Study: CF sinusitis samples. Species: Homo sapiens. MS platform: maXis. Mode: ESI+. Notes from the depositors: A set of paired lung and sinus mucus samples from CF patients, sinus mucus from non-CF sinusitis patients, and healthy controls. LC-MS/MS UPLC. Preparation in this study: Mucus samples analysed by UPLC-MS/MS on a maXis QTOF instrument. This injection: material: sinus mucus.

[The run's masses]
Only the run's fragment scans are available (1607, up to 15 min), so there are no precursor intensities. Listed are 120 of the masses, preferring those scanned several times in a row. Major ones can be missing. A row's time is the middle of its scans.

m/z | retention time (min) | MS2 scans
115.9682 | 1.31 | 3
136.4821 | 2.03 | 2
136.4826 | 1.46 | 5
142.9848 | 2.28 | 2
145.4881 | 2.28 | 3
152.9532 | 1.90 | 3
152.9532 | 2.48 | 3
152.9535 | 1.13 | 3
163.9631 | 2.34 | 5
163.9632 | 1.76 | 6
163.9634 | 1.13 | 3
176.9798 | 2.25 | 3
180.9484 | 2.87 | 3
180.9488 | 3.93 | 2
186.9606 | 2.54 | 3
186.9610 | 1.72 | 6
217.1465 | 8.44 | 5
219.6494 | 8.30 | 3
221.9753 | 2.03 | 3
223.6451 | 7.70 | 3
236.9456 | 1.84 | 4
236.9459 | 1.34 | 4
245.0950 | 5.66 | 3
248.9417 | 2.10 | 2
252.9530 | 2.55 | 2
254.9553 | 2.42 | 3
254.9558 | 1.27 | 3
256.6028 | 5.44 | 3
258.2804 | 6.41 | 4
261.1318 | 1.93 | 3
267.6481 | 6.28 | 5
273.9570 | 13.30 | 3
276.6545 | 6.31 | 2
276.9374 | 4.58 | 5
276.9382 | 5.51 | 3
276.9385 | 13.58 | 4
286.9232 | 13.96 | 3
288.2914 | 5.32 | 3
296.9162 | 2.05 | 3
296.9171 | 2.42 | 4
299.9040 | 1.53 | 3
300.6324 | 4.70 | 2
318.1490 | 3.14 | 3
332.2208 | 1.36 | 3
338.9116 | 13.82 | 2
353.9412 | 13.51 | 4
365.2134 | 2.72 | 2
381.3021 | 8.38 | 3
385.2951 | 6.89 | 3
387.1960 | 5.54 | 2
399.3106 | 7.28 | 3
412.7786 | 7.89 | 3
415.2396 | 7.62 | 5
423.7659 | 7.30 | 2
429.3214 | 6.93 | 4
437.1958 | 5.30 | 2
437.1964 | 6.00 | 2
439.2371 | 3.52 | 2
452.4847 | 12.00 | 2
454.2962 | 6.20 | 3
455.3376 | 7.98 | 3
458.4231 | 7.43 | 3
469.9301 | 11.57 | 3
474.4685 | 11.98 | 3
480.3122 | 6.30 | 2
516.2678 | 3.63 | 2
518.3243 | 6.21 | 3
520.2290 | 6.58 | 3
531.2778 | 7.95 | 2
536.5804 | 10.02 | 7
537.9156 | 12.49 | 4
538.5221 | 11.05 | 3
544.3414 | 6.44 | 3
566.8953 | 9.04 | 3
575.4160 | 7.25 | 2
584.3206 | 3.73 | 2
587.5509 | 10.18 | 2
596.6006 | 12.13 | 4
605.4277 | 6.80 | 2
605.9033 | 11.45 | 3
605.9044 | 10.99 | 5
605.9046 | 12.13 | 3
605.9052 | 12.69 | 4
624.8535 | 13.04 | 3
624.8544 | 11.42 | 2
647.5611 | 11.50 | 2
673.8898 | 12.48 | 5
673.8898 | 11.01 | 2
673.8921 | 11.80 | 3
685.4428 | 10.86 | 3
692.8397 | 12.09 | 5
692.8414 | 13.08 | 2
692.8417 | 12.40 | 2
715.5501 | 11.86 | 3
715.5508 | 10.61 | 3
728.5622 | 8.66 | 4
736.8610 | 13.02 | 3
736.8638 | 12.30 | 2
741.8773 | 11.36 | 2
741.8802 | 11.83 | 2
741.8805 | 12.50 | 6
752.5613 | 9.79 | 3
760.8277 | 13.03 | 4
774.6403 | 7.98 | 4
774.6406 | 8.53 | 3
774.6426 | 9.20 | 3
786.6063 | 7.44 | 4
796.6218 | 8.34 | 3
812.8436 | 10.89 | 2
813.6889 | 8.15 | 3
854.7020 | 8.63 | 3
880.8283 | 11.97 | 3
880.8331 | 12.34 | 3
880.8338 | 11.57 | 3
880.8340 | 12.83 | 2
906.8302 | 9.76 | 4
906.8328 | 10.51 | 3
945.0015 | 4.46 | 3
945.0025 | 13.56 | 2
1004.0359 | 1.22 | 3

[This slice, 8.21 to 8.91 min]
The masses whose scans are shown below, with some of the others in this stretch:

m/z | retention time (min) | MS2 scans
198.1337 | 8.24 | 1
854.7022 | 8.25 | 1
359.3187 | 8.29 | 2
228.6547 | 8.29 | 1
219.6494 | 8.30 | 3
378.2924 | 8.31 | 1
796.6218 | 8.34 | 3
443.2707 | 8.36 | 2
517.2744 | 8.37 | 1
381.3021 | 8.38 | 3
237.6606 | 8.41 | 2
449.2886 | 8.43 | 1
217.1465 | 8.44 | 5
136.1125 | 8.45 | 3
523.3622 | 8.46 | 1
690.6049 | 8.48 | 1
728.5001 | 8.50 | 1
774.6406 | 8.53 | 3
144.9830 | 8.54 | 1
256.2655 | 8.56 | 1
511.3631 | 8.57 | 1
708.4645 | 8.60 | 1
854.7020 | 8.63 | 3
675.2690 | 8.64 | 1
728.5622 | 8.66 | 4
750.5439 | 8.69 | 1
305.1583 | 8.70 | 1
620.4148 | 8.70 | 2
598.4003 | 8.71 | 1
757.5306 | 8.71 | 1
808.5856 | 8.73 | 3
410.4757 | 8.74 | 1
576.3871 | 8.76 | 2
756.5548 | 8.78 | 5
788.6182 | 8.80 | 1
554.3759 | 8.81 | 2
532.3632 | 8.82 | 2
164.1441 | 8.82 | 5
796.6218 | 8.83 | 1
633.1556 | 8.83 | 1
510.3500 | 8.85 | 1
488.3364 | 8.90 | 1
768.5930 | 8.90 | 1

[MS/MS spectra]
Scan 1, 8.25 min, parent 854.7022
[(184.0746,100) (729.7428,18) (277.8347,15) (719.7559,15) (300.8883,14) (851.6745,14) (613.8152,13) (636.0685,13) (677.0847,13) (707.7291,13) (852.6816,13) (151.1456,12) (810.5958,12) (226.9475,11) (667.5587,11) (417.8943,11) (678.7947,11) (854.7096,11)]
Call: ether phosphatidylcholine; PC O-42:3; C50H96NO7P; [M+H]+.
Peaks:
854.7096 precursor
707.7291 C47H95O3+
184.0746 C5H15NO4P+

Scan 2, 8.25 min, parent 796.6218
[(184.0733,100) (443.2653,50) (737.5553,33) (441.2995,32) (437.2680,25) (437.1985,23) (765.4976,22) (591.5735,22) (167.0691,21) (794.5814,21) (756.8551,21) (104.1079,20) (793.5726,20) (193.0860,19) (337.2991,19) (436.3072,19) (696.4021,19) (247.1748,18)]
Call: Unassigned.

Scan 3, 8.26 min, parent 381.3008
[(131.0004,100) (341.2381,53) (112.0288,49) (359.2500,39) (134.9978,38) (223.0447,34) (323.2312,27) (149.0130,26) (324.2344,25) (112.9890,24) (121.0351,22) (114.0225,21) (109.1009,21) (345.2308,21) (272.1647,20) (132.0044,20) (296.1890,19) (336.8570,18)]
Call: Composition C21H42NaO4+; not identified further. This ion alone may not settle the call. Some main peaks are unassigned, so the spectrum may be mixed.

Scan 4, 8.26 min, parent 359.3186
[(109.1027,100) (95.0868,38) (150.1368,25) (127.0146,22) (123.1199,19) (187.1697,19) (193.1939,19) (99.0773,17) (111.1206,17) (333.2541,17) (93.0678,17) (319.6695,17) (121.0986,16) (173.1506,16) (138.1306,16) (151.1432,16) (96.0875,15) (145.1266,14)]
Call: Composition C21H43O4+; not identified further. Some main peaks are unassigned, so the spectrum may be mixed.

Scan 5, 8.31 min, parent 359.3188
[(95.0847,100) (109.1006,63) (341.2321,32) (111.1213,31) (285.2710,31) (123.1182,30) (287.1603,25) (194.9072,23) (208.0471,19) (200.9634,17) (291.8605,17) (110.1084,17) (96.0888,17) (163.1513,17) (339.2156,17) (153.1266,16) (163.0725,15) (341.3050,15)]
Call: Tentative composition C21H43O4+. Some main peaks are unassigned, so the spectrum may be mixed.

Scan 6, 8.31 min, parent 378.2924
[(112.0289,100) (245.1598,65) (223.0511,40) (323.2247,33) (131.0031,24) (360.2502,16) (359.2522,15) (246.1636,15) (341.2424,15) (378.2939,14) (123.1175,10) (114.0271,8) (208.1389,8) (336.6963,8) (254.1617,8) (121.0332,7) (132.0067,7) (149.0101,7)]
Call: No annotation.

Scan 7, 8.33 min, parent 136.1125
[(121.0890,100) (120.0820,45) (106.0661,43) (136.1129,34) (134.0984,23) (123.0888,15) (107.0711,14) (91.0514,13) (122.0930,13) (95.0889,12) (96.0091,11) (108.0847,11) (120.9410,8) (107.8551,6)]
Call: Composition C9H14N+; not identified further. A better scan would help confirm this. Confidence 0.98.
Peaks:
136.1129 precursor
121.0890 C8H11N+•
120.0820 C8H10N+ (loss of CH4)
106.0661 C7H8N+ (loss of C2H6)

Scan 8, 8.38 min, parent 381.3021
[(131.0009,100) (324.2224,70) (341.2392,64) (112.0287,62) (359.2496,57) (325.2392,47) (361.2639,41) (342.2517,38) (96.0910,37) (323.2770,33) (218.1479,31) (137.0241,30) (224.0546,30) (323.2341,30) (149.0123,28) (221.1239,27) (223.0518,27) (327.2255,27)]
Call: Losses from the precursor: C4H8 to 325.2392.

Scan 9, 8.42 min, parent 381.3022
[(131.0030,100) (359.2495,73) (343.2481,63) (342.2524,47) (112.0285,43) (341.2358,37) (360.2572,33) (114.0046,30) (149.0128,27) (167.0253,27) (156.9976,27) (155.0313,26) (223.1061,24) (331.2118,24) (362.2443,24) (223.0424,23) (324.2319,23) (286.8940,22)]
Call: Tentative composition C21H42NaO4+. This ion alone may not settle the call. Some main peaks are unassigned, so the spectrum may be mixed.

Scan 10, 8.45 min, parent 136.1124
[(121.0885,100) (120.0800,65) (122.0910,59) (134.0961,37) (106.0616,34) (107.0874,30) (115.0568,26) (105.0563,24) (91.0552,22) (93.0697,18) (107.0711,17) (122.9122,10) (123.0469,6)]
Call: Composition C9H14N+; not identified further. A better scan would help confirm this.

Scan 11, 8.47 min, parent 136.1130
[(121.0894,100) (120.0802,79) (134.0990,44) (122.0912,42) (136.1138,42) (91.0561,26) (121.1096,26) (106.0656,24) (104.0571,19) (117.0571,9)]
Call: Composition C9H14N+; not identified further. A better scan would help confirm this.

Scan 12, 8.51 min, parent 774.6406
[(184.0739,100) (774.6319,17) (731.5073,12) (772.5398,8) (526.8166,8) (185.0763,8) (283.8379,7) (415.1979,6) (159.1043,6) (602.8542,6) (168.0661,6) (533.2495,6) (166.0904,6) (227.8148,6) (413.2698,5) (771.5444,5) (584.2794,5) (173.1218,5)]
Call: Level 3: PC O-36:1 | C44H88NO7P | [M+H]+. Only the total of carbons and double bonds is known.
Peaks:
774.6319 precursor
184.0739 C5H15NO4P+
168.0661 C8H10NO3+

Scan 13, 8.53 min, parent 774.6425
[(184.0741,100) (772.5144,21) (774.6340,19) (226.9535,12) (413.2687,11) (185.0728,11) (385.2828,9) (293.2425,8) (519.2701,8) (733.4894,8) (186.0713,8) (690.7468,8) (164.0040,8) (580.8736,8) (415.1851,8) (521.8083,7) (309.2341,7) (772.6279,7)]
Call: ether phosphatidylcholine; PC O-36:1; C44H88NO7P; [M+H]+. Only the total of carbons and double bonds is known.
Peaks:
774.6340 precursor
184.0741 C5H15NO4P+

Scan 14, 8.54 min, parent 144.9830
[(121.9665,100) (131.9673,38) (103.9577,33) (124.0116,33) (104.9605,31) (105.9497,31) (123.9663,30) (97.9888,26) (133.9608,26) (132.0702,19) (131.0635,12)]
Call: Reads as inorganic or metal-containing ion. Confidence 0.65.

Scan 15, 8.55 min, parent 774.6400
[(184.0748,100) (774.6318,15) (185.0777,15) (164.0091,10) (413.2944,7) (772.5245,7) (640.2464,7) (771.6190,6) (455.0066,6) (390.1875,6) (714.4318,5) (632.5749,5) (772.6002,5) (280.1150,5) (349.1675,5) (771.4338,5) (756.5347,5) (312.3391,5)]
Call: Lipid: PC O-36:1 (C44H88NO7P, [M+H]+).
Peaks:
774.6318 precursor
632.5749 C37H79NO4P+
184.0748 C5H15NO4P+

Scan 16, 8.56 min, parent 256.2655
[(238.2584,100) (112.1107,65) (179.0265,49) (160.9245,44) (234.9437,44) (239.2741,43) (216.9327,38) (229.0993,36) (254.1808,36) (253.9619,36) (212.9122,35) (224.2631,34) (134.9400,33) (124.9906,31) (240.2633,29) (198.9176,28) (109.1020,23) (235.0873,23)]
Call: Tentative composition C16H34NO+. Some main peaks are unassigned, so the spectrum may be mixed.

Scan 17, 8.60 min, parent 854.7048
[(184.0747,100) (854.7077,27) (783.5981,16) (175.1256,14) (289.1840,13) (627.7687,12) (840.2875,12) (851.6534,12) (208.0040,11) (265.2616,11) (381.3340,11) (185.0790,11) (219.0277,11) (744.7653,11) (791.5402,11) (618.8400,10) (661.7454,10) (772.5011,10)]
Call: Tentative composition C50H97NO7P+.

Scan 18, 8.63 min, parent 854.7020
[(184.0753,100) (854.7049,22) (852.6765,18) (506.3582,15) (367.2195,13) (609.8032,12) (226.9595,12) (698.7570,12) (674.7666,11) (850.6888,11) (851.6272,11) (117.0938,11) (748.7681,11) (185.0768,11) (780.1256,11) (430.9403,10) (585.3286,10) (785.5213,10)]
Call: ether phosphatidylcholine; PC O-42:3; C50H96NO7P; [M+H]+.
Peaks:
854.7049 precursor
698.7570 C49H96N+

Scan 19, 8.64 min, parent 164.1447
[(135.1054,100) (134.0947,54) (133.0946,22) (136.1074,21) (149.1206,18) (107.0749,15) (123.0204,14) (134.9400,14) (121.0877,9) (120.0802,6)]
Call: Tentative composition C11H18N+. A better scan would help confirm this. Some main peaks are unassigned, so the spectrum may be mixed.

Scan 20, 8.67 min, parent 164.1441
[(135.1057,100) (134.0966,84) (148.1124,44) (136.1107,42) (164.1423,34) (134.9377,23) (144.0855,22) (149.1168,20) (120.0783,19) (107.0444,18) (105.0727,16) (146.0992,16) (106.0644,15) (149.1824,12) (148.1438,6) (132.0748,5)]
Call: Likely formula C11H17N ([M+H]+, ion C11H18N+). A better scan would help confirm this. Confidence 0.87.
Peaks:
164.1423 precursor
148.1124 C10H14N+ (loss of CH4)
135.1057 C9H13N+•
134.0966 C9H12N+ (loss of C2H6)

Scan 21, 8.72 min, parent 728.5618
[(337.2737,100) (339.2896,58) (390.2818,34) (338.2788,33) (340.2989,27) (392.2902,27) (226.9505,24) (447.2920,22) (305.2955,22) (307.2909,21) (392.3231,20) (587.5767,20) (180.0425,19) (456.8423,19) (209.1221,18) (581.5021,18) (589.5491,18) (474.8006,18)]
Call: Tentatively the lipid PE O-36:3 (C41H78NO7P, [M+H]+).

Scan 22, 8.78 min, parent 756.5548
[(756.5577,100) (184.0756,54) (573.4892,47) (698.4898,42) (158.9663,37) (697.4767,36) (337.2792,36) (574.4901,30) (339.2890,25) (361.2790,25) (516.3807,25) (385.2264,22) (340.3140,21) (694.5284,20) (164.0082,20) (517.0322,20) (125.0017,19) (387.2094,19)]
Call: Tentative composition C42H79NO8P+. A better scan would help confirm this.

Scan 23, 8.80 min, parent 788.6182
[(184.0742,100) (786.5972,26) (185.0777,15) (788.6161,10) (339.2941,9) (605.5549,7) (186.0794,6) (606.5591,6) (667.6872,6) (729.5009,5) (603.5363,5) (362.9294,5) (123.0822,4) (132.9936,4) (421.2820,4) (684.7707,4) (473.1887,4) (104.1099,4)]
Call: PC 36:1, C44H86NO8P, [M+H]+; phosphatidylcholine by its class-specific fragments. Sum composition; the individual chains are not resolved.
Peaks:
788.6161 precursor
606.5591 C35H77NO4P+
605.5549 C39H73O4+
603.5363 C39H71O4+
184.0742 C5H15NO4P+

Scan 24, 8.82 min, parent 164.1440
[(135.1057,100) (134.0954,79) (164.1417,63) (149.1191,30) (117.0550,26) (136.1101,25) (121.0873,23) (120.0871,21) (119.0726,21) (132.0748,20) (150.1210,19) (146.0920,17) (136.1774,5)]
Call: Not annotated.

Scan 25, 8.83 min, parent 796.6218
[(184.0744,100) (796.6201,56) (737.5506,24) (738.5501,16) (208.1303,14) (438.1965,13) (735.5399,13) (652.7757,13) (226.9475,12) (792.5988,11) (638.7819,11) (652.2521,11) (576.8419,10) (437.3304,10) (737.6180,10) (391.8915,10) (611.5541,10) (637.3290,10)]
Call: Tentative composition C44H88NNaO7P+. This ion alone may not settle the call.

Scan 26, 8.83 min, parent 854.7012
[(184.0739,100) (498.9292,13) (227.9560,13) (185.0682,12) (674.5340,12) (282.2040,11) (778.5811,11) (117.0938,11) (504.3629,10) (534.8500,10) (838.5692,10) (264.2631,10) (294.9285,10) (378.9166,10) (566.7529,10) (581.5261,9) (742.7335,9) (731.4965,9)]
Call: Lipid: PC O-42:3 (C50H96NO7P, [M+H]+).
Peaks:
185.0682 C8H11NO4+•
184.0739 C5H15NO4P+

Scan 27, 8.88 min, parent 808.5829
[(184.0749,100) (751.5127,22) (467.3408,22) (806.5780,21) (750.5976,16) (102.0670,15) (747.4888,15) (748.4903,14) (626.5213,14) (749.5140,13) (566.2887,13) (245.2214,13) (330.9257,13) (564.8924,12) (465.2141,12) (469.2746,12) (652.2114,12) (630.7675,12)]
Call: Unknown.

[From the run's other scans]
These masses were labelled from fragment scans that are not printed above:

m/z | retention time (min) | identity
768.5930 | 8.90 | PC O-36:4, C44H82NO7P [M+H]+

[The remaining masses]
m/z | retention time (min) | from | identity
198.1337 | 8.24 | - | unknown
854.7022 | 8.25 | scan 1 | PC O-42:3, C50H96NO7P [M+H]+
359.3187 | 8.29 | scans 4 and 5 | probably C21H43O4+ (the spectrum may be mixed)
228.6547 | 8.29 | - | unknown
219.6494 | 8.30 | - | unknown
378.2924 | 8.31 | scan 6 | unknown
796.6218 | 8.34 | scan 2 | unknown
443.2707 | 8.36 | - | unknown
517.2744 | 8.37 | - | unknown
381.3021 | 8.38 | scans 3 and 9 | probably C21H42NaO4+ (the spectrum may be mixed)
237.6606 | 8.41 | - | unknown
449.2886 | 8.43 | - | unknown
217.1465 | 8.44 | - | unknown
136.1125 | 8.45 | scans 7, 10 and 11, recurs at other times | probably C9H14N+ (perhaps background, or a peak's tail)
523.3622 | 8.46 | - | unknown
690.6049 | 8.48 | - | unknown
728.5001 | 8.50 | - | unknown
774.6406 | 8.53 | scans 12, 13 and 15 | PC O-36:1, C44H88NO7P [M+H]+
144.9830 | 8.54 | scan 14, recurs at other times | probably an inorganic or metal-containing ion (perhaps background, or a peak's tail)
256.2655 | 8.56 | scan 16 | tentatively C16H34NO+ (the spectrum may be mixed)
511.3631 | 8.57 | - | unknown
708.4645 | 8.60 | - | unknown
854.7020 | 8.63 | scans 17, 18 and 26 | PC O-42:3, C50H96NO7P [M+H]+
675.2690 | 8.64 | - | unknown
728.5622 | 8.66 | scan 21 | tentatively PE O-36:3, C41H78NO7P [M+H]+
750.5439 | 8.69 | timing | probably [M+Na]+ of the molecule that gives 728.5622 (tentatively PE O-36:3)
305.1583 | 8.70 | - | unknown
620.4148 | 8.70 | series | likely a PEG-type polymer or detergent, in a series with steps of C2H4O
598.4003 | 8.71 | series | likely a PEG-type polymer or detergent, in a series with steps of C2H4O
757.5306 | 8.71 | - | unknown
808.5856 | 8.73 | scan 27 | unknown
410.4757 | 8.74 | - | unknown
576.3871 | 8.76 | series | likely a PEG-type polymer or detergent, in a series with steps of C2H4O
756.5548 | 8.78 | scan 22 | tentatively C42H79NO8P+
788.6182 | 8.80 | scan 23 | PC 36:1, C44H86NO8P [M+H]+
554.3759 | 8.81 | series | likely a PEG-type polymer or detergent, in a series with steps of C2H4O
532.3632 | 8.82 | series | likely a PEG-type polymer or detergent, in a series with steps of C2H4O
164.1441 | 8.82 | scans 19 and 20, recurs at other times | probably C11H17N [M+H]+ (perhaps background, or a peak's tail)
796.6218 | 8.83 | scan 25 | tentatively C44H88NNaO7P+
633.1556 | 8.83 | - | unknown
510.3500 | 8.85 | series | likely a PEG-type polymer or detergent, in a series with steps of C2H4O
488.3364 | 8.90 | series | likely a PEG-type polymer or detergent, in a series with steps of C2H4O

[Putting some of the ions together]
- At 8.66 min, 2 masses probably come from one molecule, tentatively PE O-36:3 (C41H78NO7P): 728.5622 [M+H]+ and 750.5439 [M+Na]+.